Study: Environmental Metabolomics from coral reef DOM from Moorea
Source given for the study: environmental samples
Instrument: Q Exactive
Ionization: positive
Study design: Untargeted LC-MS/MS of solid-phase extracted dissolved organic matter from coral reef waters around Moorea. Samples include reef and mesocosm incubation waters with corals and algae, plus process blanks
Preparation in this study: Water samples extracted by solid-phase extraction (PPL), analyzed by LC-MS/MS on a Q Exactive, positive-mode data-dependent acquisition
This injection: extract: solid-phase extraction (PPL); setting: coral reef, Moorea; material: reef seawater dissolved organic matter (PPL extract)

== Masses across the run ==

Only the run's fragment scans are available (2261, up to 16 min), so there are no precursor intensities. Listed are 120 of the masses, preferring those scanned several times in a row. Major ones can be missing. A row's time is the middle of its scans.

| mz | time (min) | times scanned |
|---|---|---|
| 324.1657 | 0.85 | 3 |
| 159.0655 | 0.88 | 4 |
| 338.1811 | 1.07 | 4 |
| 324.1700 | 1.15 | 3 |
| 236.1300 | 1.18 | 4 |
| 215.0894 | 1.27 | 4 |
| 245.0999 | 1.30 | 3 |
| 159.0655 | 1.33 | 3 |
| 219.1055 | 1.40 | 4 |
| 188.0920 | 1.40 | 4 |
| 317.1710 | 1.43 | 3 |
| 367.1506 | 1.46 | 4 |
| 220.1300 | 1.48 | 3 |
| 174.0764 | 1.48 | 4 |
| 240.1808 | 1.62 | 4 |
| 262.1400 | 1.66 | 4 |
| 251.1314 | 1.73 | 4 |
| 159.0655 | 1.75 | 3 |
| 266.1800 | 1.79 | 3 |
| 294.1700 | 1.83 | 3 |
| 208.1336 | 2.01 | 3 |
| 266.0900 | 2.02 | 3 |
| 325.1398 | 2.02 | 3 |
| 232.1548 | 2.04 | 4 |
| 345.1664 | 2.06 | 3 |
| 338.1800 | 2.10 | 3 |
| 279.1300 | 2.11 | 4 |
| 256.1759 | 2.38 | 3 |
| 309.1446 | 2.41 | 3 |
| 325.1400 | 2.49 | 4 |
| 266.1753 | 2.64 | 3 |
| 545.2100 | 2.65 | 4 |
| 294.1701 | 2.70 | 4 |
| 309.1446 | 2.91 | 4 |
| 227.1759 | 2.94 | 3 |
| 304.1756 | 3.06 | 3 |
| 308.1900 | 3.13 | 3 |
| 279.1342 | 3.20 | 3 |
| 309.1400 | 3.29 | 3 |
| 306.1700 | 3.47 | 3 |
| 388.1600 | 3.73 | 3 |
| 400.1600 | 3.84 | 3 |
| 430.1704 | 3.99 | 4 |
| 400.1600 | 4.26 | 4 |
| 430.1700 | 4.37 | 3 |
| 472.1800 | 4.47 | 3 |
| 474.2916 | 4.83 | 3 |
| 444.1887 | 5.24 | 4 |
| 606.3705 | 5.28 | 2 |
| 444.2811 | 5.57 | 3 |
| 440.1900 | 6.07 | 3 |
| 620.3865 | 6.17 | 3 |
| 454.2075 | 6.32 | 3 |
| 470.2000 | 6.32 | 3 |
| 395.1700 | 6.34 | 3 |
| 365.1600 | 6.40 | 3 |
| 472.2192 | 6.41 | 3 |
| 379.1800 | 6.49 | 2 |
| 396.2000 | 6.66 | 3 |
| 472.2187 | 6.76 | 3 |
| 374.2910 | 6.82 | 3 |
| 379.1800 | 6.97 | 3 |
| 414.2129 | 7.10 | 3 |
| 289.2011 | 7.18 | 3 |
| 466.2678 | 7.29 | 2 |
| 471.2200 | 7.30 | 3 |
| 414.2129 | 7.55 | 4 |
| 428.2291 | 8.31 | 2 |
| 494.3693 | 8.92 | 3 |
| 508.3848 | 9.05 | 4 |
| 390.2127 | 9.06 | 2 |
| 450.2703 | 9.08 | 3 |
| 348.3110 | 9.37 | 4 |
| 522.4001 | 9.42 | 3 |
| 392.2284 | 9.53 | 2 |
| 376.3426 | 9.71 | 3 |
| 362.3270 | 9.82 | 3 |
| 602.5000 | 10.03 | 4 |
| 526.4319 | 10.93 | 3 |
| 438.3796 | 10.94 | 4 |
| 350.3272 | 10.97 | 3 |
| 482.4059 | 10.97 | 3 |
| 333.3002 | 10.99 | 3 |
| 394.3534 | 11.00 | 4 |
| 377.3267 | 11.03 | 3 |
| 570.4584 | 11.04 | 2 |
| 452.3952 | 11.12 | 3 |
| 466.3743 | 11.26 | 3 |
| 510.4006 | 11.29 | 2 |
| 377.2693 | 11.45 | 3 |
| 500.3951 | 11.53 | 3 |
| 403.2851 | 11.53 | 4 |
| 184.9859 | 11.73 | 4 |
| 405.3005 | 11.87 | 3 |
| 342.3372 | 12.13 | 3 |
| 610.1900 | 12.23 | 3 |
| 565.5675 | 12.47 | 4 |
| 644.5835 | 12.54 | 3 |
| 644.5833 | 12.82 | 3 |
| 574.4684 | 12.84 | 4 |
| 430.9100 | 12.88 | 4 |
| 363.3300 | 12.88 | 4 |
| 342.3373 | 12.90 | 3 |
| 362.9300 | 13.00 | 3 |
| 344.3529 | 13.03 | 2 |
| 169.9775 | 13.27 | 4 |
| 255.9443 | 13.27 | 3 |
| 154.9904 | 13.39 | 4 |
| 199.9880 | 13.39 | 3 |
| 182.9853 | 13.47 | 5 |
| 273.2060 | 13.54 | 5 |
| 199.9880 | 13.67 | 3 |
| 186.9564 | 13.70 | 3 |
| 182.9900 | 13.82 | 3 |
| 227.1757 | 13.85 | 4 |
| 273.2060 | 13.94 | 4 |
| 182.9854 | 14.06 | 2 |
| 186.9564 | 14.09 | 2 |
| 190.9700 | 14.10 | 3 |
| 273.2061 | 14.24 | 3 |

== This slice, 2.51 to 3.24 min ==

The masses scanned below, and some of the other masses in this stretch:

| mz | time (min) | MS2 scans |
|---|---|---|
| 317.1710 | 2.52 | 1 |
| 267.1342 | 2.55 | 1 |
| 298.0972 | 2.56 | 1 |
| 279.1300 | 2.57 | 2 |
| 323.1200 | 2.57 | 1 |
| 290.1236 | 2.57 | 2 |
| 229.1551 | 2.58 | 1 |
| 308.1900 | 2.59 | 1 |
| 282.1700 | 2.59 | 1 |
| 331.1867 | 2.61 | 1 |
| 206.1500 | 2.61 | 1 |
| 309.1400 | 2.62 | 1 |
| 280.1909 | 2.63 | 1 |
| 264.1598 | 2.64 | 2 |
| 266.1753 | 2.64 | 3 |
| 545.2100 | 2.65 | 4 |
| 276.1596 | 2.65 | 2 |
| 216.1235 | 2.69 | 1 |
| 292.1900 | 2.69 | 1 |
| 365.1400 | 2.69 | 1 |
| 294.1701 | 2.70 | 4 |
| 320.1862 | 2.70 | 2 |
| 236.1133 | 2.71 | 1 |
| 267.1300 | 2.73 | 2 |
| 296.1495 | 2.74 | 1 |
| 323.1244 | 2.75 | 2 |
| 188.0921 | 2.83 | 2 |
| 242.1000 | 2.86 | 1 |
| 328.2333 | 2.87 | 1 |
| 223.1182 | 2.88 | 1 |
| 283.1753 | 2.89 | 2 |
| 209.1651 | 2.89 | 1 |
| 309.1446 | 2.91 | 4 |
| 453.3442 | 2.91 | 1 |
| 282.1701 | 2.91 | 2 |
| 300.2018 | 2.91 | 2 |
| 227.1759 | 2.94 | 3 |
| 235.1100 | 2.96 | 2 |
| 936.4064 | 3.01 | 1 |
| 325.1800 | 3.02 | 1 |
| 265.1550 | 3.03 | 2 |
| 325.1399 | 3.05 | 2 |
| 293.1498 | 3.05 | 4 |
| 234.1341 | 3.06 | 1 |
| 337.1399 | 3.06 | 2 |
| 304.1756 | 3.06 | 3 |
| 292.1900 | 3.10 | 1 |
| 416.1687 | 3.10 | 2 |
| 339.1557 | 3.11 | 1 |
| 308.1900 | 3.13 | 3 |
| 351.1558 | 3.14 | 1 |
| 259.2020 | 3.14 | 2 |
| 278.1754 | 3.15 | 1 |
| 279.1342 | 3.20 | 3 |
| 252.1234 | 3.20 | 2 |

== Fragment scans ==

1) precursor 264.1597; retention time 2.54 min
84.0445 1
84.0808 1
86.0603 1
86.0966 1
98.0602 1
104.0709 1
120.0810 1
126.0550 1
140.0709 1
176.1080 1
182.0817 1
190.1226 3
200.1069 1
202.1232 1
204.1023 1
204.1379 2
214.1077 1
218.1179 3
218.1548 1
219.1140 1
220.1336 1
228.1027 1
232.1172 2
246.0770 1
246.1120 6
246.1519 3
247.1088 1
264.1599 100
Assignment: Ion C15H22NO3+, likely [M+H]+ of C15H21NO3; structure open. (p = 0.70).
Peaks: m/z 264.1599 precursor; m/z 220.1336 C13H18NO2+ (C2H4O lost); m/z 218.1548 C14H20NO+ (CH2O2 lost); m/z 218.1179 C13H16NO2+ (C2H6O lost); m/z 204.1379 C13H18NO+ (C2H4O2 lost); m/z 204.1023 C12H14NO2+ (C3H8O lost); m/z 202.1232 C13H16NO+ (C2H6O2 lost); m/z 200.1069 C13H14NO+; m/z 190.1226 C12H16NO+ (C3H6O2 lost); m/z 182.0817 C9H12NO3+ (C6H10 lost); m/z 176.1080 C11H14NO+ (C4H8O2 lost); m/z 140.0709 C7H10NO2+ (C8H12O lost); m/z 126.0550 C6H8NO2+ (C9H14O lost); m/z 120.0810 C8H10N+ (C7H12O3 lost); m/z 104.0709 C4H10NO2+ (C11H12O lost); m/z 98.0602 C5H8NO+ (C10H14O2 lost); m/z 86.0966 C5H12N+ (C10H10O3 lost); m/z 86.0603 C4H8NO+ (C11H14O2 lost); m/z 84.0808 C5H10N+ (C10H12O3 lost); m/z 84.0445 C4H6NO+ (C11H16O2 lost)

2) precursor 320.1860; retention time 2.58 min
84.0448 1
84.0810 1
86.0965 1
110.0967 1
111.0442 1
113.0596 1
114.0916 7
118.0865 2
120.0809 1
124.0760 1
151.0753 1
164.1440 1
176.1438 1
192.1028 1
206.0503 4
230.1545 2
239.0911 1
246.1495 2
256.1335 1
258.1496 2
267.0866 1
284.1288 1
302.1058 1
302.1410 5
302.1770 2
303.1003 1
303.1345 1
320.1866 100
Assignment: Ion formula probably C18H26NO4+. (p = 0.75).
Peaks: m/z 320.1866 precursor; m/z 302.1770 C18H24NO3+ (H2O lost); m/z 258.1496 C16H20NO2+ (C2H6O2 lost); m/z 256.1335 C16H18NO2+; m/z 246.1495 C15H20NO2+ (C3H6O2 lost); m/z 230.1545 C15H20NO+ (C3H6O3 lost); m/z 192.1028 C11H14NO2+ (C7H12O2 lost); m/z 176.1438 C12H18N+ (C6H8O4 lost); m/z 164.1440 C11H18N+ (C7H8O4 lost); m/z 151.0753 C9H11O2+ (C9H15NO2 lost); m/z 124.0760 C7H10NO+ (C11H16O3 lost); m/z 120.0809 C8H10N+; m/z 118.0865 C5H12NO2+; m/z 114.0916 C6H12NO+; m/z 113.0596 C6H9O2+; m/z 111.0442 C6H7O2+; m/z 110.0967 C7H12N+; m/z 86.0965 C5H12N+; m/z 84.0810 C5H10N+; m/z 84.0448 C4H6NO+

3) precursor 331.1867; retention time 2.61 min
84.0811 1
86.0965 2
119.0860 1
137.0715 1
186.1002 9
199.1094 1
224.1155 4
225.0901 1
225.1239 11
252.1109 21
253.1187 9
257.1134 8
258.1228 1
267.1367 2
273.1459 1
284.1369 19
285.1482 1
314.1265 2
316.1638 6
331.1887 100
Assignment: Ion C15H27N2O6+, likely [M+H]+ of C15H26N2O6; structure open. (p = 0.80). Class: Carboxylic acids and derivatives.
Chance of each structure for C15H26N2O6 [M+H]+: CN=C1CC(O)(CO)CC(NC(C(=O)OC)C(C)OC)=C1OC (in silico) (0.11); something else (0.89)
Peaks: m/z 331.1887 precursor; m/z 316.1638 C14H24N2O6+•; m/z 284.1369 C13H20N2O5+•; m/z 273.1459 C12H21N2O5+ (C3H6O lost); m/z 257.1134 C11H17N2O5+ (C4H10O lost); m/z 253.1187 C12H17N2O4+; m/z 252.1109 C12H16N2O4+•; m/z 225.1239 C11H17N2O3+ (C4H10O3 lost); m/z 224.1155 C11H16N2O3+•; m/z 119.0860 C9H11+; m/z 86.0965 C5H12N+; m/z 84.0811 C5H10N+

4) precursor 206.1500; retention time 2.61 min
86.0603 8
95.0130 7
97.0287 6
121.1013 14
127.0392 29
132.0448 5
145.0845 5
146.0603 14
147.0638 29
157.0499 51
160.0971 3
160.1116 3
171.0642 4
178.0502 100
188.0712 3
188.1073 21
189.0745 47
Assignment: By mass alone: 86.0603 C4H8NO+.

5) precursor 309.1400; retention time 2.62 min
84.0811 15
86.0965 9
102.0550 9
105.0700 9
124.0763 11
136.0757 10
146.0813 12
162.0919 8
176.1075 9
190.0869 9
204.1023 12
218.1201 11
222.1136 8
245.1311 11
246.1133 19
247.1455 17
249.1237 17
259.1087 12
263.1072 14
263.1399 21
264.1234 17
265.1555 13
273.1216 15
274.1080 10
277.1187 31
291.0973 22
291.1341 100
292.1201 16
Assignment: Likely metal adduct ion. (p = 0.55)

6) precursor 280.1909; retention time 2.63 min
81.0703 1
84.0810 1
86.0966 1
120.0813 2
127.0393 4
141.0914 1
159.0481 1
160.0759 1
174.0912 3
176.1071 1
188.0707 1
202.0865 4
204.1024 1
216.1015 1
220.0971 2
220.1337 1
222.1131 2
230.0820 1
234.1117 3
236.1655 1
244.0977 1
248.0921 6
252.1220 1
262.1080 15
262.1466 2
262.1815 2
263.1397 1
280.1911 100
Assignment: Likely calcium adduct ion: CaC10H30N3O3+. (p = 0.55)

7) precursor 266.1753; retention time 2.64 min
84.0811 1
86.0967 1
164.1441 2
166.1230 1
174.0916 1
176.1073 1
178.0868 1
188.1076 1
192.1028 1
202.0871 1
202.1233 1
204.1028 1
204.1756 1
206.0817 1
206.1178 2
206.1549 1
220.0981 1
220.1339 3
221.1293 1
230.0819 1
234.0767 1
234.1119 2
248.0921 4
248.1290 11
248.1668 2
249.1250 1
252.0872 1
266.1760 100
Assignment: Ion formula probably C15H24NO3+.

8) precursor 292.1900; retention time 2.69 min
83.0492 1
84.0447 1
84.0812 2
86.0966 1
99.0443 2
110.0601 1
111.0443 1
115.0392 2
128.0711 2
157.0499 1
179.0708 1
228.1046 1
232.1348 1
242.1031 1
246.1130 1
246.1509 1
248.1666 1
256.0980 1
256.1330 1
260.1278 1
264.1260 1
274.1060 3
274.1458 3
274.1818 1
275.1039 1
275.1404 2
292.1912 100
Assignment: Ion formula probably C17H26NO3+.

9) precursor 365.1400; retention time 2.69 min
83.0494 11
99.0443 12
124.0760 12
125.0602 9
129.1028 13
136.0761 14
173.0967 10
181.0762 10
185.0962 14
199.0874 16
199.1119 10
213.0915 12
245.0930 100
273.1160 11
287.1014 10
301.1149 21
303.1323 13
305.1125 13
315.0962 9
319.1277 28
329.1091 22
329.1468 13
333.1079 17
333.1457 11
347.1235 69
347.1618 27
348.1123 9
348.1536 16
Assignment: By mass alone: 136.0761 C8H10NO+, 129.1028 C6H13N2O+, 125.0602 C7H9O2+, 124.0760 C7H10NO+, 99.0443 C5H7O2+, 83.0494 C5H7O+.

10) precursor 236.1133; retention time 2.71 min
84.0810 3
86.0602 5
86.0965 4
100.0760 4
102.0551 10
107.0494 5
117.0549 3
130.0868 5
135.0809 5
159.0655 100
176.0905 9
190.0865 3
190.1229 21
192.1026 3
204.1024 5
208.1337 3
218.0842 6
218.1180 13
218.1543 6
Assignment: [M+NH4]+ of C9H14O6, probably triacetin, CC(=O)OCC(COC(C)=O)OC(C)=O. (p = 0.78).
Chance of each structure for C9H14O6 [M+NH4]+: triacetin, CC(=O)OCC(COC(C)=O)OC(C)=O (0.78); 1,1-diacetyloxypropan-2-yl acetate, CC(=O)OC(C)C(OC(C)=O)OC(C)=O (0.04); something else (0.18)
Peaks: m/z 159.0655 C7H11O4+ (C2H7NO2 lost); m/z 107.0494 C7H7O+

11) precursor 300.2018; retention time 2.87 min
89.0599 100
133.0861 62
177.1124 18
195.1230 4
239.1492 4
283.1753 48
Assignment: [M+NH4]+ of C12H26O7: Hexaethylene glycol, OCCOCCOCCOCCOCCOCCO. (p = 0.95). Class: Organooxygen compounds.
Chance of each structure for C12H26O7 [M+NH4]+: Hexaethylene glycol, OCCOCCOCCOCCOCCOCCO (0.95); something else (0.05)
Peaks: m/z 283.1753 C12H27O7+ (NH3 lost); m/z 133.0861 C6H13O3+ from *CCOCCOCCO; m/z 89.0599 C4H9O2+ from *CCOCCO

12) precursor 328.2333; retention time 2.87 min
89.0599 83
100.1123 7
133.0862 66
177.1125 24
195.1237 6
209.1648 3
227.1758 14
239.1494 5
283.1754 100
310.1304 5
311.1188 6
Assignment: Ion C14H34NO7+, likely [M+NH4]+ of C14H30O7; structure open. (p = 0.96). Class: Organooxygen compounds.
Peaks: m/z 283.1754 C12H27O7+ (C2H7N lost); m/z 239.1494 C10H23O6+ (C4H11NO lost); m/z 195.1237 C8H19O5+ (C6H15NO2 lost); m/z 177.1125 C8H17O4+; m/z 133.0862 C6H13O3+; m/z 89.0599 C4H9O2+

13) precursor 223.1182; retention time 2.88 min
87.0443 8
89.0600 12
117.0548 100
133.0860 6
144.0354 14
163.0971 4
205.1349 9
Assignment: Ion C9H19O6+, likely [M+H]+ of C9H18O6; structure open. (p = 0.97).
Peaks: m/z 133.0860 C6H13O3+ (C3H6O3 lost); m/z 117.0548 C5H9O3+ (C4H10O3 lost); m/z 89.0600 C4H9O2+ (C5H10O4 lost); m/z 87.0443 C4H7O2+ (C5H12O4 lost)

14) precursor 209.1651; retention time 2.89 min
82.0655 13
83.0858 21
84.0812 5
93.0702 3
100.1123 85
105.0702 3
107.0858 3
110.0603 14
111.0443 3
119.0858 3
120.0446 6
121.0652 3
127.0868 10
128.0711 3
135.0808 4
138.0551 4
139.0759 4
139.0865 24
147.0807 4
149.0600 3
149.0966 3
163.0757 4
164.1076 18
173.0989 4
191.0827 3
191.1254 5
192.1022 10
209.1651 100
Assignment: The ion is C12H21N2O+. (p = 0.96).
Peaks: m/z 209.1651 precursor; m/z 164.1076 C10H14NO+ (C2H7N lost); m/z 139.0865 C7H11N2O+ (C5H10 lost); m/z 135.0808 C9H11O+ (C3H10N2 lost); m/z 127.0868 C6H11N2O+ (C6H10 lost); m/z 110.0603 C6H8NO+ (C6H13N lost); m/z 105.0702 C8H9+ (C4H12N2O lost); m/z 100.1123 C6H14N+ (C6H7NO lost); m/z 84.0812 C5H10N+ (C7H11NO lost); m/z 83.0858 C6H11+ (C6H10N2O lost); m/z 82.0655 C5H8N+ (C7H13NO lost)

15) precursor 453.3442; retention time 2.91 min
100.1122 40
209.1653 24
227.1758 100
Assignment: The ion is C24H45N4O4+. (p = 0.91).
Peaks: m/z 227.1758 C12H23N2O2+; m/z 209.1653 C12H21N2O+; m/z 100.1122 C6H14N+

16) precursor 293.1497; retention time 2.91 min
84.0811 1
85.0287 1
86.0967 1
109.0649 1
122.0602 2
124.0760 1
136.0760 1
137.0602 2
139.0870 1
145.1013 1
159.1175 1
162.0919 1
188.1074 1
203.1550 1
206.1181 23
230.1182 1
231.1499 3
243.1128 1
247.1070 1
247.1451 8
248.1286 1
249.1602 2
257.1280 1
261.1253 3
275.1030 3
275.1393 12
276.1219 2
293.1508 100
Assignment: The ion is C15H21N2O4+. (p = 0.99).
Peaks: m/z 293.1508 precursor; m/z 275.1393 C15H19N2O3+ (H2O lost); m/z 257.1280 C15H17N2O2+ (2 H2O lost); m/z 249.1602 C14H21N2O2+ (CO2 lost); m/z 248.1286 C14H18NO3+ (CH3NO lost); m/z 247.1451 C14H19N2O2+ (CH2O2 lost); m/z 247.1070 C13H15N2O3+ (C2H6O lost); m/z 243.1128 C14H15N2O2+; m/z 231.1499 C14H19N2O+ (CH2O3 lost); m/z 230.1182 C14H16NO2+ (CH5NO2 lost); m/z 206.1181 C12H16NO2+ (C3H5NO2 lost); m/z 203.1550 C13H19N2+ (C2H2O4 lost); m/z 188.1074 C12H14NO+ (C3H7NO3 lost); m/z 162.0919 C10H12NO+ (C5H9NO3 lost); m/z 159.1175 C12H15+ (C3H6N2O4 lost); m/z 145.1013 C11H13+ (C4H8N2O4 lost); m/z 139.0870 C7H11N2O+ (C8H10O3 lost); m/z 137.0602 C8H9O2+ (C7H12N2O2 lost); m/z 136.0760 C8H10NO+ (C7H11NO3 lost); m/z 124.0760 C7H10NO+ (C8H11NO3 lost); m/z 122.0602 C7H8NO+ (C8H13NO3 lost); m/z 109.0649 C7H9O+ (C8H12N2O3 lost); m/z 86.0967 C5H12N+; m/z 85.0287 C4H5O2+; m/z 84.0811 C5H10N+

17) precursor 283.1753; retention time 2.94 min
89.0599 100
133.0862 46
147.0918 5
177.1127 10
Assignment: Elutes with scan 11, and together they fit one molecule, C12H26O7, as [M+NH4]+ there and [M+H]+ here. Putatively Hexaethylene glycol (C12H26O7, [M+H]+): OCCOCCOCCOCCOCCOCCO Regioisomers cannot be ruled out by MS2. (Organic oxygen compounds > Organooxygen compounds).
Peaks: m/z 177.1127 C8H17O4+ from *CCOCCOCCOCCO; m/z 133.0862 C6H13O3+ from *CCOCCOCCO; m/z 89.0599 C4H9O2+ from *CCOCCO

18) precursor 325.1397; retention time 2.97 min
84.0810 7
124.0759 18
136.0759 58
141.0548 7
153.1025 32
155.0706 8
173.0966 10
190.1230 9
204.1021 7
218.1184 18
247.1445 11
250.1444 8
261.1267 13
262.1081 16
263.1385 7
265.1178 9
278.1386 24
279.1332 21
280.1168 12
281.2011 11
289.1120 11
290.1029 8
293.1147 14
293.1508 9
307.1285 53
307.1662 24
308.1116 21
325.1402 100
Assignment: The ion is C15H21N2O6+. (p = 0.99).
Peaks: m/z 325.1402 precursor; m/z 307.1285 C15H19N2O5+ (H2O lost); m/z 293.1147 C14H17N2O5+ (CH4O lost); m/z 290.1029 C15H16NO5+ (H2O + NH3 lost); m/z 279.1332 C14H19N2O4+ (CH2O2 lost); m/z 265.1178 C13H17N2O4+ (C2H4O2 lost); m/z 263.1385 C14H19N2O3+ (CH2O3 lost); m/z 262.1081 C14H16NO4+ (CH5NO2 lost); m/z 250.1444 C14H20NO3+ (CHNO3 lost); m/z 247.1445 C14H19N2O2+ (CH2O4 lost); m/z 218.1184 C13H16NO2+ (C2H5NO4 lost); m/z 204.1021 C12H14NO2+ (C3H7NO4 lost); m/z 190.1230 C12H16NO+ (C3H5NO5 lost); m/z 173.0966 C12H13O+ (C3H8N2O5 lost); m/z 155.0706 C8H11O3+ (C7H10N2O3 lost); m/z 153.1025 C8H13N2O+ (C7H8O5 lost); m/z 141.0548 C7H9O3+ (C8H12N2O3 lost); m/z 136.0759 C8H10NO+ (C7H11NO5 lost); m/z 124.0759 C7H10NO+; m/z 84.0810 C5H10N+

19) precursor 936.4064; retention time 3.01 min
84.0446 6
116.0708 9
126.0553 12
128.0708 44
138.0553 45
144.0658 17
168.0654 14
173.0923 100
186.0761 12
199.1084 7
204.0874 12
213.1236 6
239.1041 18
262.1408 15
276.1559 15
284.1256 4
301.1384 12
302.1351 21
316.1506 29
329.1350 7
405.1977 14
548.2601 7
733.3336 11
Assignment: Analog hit: (NAG)(anNAM)-AemG | CC(=O)NC1C(OC2C3COC(O3)C(NC(C)=O)C2OC(C)C(=O)NC(C)C(=O)NC(CCC(=O)NC(CCCC(N)C(=O)O)C(=O)NCC(=O)O)C(=O)O)OC(CO)C(O)C1O | [M+H]+ | delta +28.0313 | +C2H4. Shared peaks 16, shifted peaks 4. Formula C38H61N7O20, [M+H]+. The link is tentative.
Peaks: m/z 276.1559 C11H22N3O5+; m/z 213.1236 C10H17N2O3+; m/z 186.0761 C8H12NO4+; m/z 173.0923 C7H13N2O3+; m/z 168.0654 C8H10NO3+; m/z 144.0658 C6H10NO3+; m/z 138.0553 C7H8NO2+; m/z 128.0708 C6H10NO2+; m/z 126.0553 C6H8NO2+; m/z 116.0708 C5H10NO2+

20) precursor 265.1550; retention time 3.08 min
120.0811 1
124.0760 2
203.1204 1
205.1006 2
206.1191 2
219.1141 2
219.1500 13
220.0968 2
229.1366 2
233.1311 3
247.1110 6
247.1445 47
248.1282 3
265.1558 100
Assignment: The ion is C14H21N2O3+. (p = 1.00).
Peaks: m/z 265.1558 precursor; m/z 248.1282 C14H18NO3+ (NH3 lost); m/z 247.1445 C14H19N2O2+ (H2O lost); m/z 219.1500 C13H19N2O+ (CH2O2 lost)

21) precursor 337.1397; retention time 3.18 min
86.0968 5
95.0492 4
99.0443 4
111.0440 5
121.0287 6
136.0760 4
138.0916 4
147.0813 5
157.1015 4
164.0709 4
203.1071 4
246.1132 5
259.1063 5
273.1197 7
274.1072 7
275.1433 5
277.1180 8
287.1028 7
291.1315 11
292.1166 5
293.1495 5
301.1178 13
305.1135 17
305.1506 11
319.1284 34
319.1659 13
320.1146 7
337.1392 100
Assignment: The ion is C16H21N2O6+. (p = 0.99).
Peaks: m/z 337.1392 precursor; m/z 320.1146 C16H18NO6+ (NH3 lost); m/z 319.1284 C16H19N2O5+ (H2O lost); m/z 305.1135 C15H17N2O5+ (CH4O lost); m/z 301.1178 C16H17N2O4+ (2 H2O lost); m/z 293.1495 C15H21N2O4+ (CO2 lost); m/z 287.1028 C15H15N2O4+; m/z 277.1180 C14H17N2O4+ (C2H4O2 lost); m/z 274.1072 C15H16NO4+ (CH5NO2 lost); m/z 259.1063 C11H17NO6+•; m/z 246.1132 C14H16NO3+ (C2H5NO3 lost); m/z 203.1071 C13H15O2+ (C3H6N2O4 lost); m/z 164.0709 C9H10NO2+ (C7H11NO4 lost); m/z 157.1015 C12H13+ (C4H8N2O6 lost); m/z 147.0813 C10H11O+ (C6H10N2O5 lost); m/z 138.0916 C8H12NO+ (C8H9NO5 lost); m/z 136.0760 C8H10NO+; m/z 121.0287 C7H5O2+; m/z 111.0440 C6H7O2+; m/z 99.0443 C5H7O2+; m/z 95.0492 C6H7O+; m/z 86.0968 C5H12N+

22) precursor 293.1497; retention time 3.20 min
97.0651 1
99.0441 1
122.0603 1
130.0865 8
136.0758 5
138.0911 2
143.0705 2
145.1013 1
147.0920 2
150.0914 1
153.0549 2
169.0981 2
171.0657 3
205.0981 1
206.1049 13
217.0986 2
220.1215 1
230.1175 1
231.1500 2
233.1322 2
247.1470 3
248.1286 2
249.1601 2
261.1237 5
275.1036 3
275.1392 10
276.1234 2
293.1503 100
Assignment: Ion C15H21N2O4+, likely [M+H]+ of C15H20N2O4; structure open. (p = 0.71).
Peaks: m/z 293.1503 precursor; m/z 276.1234 C15H18NO4+ (NH3 lost); m/z 275.1392 C15H19N2O3+ (H2O lost); m/z 261.1237 C14H17N2O3+ (CH4O lost); m/z 249.1601 C14H21N2O2+ (CO2 lost); m/z 248.1286 C14H18NO3+ (CH3NO lost); m/z 231.1500 C14H19N2O+ (CH2O3 lost); m/z 230.1175 C14H16NO2+ (CH5NO2 lost); m/z 206.1049 C11H14N2O2+•; m/z 205.0981 C11H13N2O2+ (C4H8O2 lost); m/z 171.0657 C8H11O4+ (C7H10N2 lost); m/z 169.0981 C8H13N2O2+ (C7H8O2 lost); m/z 153.0549 C8H9O3+ (C7H12N2O lost); m/z 150.0914 C9H12NO+ (C6H9NO3 lost); m/z 147.0920 C9H11N2+ (C6H10O4 lost); m/z 145.1013 C11H13+ (C4H8N2O4 lost); m/z 143.0705 C7H11O3+ (C8H10N2O lost); m/z 138.0911 C8H12NO+ (C7H9NO3 lost); m/z 136.0758 C8H10NO+ (C7H11NO3 lost); m/z 130.0865 C6H12NO2+ (C9H9NO2 lost); m/z 122.0603 C7H8NO+ (C8H13NO3 lost); m/z 99.0441 C5H7O2+ (C10H14N2O2 lost); m/z 97.0651 C6H9O+ (C9H12N2O3 lost)

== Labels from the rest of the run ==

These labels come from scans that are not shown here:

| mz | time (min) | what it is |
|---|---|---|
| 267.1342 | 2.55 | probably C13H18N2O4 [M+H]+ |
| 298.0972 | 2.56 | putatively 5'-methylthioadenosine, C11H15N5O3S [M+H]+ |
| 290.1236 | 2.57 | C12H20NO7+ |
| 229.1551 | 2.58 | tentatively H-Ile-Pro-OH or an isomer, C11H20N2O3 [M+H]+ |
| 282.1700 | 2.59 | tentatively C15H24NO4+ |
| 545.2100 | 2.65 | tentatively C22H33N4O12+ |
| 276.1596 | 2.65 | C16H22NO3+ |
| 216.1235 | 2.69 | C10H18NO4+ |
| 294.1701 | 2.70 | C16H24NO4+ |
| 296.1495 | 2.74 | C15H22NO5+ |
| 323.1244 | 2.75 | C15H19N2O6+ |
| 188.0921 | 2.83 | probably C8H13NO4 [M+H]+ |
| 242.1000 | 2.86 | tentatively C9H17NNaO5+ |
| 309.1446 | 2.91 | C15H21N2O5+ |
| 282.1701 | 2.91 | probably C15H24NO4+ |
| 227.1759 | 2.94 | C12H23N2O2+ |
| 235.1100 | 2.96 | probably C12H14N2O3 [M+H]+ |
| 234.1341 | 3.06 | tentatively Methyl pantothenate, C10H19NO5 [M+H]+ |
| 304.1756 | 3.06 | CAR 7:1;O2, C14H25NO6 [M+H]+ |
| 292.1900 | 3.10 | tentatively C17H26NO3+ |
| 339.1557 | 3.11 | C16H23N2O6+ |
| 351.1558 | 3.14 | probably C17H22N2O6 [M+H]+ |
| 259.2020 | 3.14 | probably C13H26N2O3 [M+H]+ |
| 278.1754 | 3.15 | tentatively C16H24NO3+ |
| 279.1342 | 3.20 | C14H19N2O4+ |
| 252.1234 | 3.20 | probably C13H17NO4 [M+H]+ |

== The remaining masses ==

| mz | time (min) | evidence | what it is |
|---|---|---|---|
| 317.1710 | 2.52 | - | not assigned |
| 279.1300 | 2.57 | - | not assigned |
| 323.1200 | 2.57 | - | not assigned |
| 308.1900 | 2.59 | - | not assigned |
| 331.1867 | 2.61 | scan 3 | probably C15H26N2O6 [M+H]+ |
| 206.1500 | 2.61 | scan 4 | not assigned |
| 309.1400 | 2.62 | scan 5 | probably a metal adduct ion |
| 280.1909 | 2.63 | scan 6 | probably a calcium adduct ion |
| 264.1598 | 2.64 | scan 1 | probably C15H21NO3 [M+H]+ |
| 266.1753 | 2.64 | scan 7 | tentatively C15H24NO3+ |
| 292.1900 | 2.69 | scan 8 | tentatively C17H26NO3+ |
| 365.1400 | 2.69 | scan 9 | not assigned |
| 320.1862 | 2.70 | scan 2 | tentatively C18H26NO4+ |
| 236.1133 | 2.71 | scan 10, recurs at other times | likely triacetin, C9H14O6 [M+NH4]+ (perhaps background, or a peak's tail) |
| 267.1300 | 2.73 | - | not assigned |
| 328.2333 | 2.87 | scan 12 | probably C14H30O7 [M+NH4]+, in a PEG-type series, so probably a contaminant |
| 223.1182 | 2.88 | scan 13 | probably C9H18O6 [M+H]+ |
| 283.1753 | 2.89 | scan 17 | putatively Hexaethylene glycol, C12H26O7 [M+H]+, usually a lab contaminant |
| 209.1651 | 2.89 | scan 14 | C12H21N2O+ |
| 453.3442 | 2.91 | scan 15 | C24H45N4O4+ |
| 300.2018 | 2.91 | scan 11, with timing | probably [M+NH4]+ of the molecule that gives 283.1753 (putatively Hexaethylene glycol), usually a lab contaminant |
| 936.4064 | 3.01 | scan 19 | probably C38H61N7O20 [M+H]+ |
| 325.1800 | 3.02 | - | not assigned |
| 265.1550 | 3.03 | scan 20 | C14H21N2O3+ |
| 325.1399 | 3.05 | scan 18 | C15H21N2O6+ |
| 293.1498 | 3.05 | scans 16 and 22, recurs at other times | probably C15H20N2O4 [M+H]+ (perhaps background, or a peak's tail) |
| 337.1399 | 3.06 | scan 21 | C16H21N2O6+ |
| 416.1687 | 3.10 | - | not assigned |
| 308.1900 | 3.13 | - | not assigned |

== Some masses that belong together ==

- At 2.89 min, 2 masses probably come from one molecule, putatively Hexaethylene glycol (C12H26O7), usually a lab contaminant: 283.1753 [M+H]+ and 300.2018 [M+NH4]+.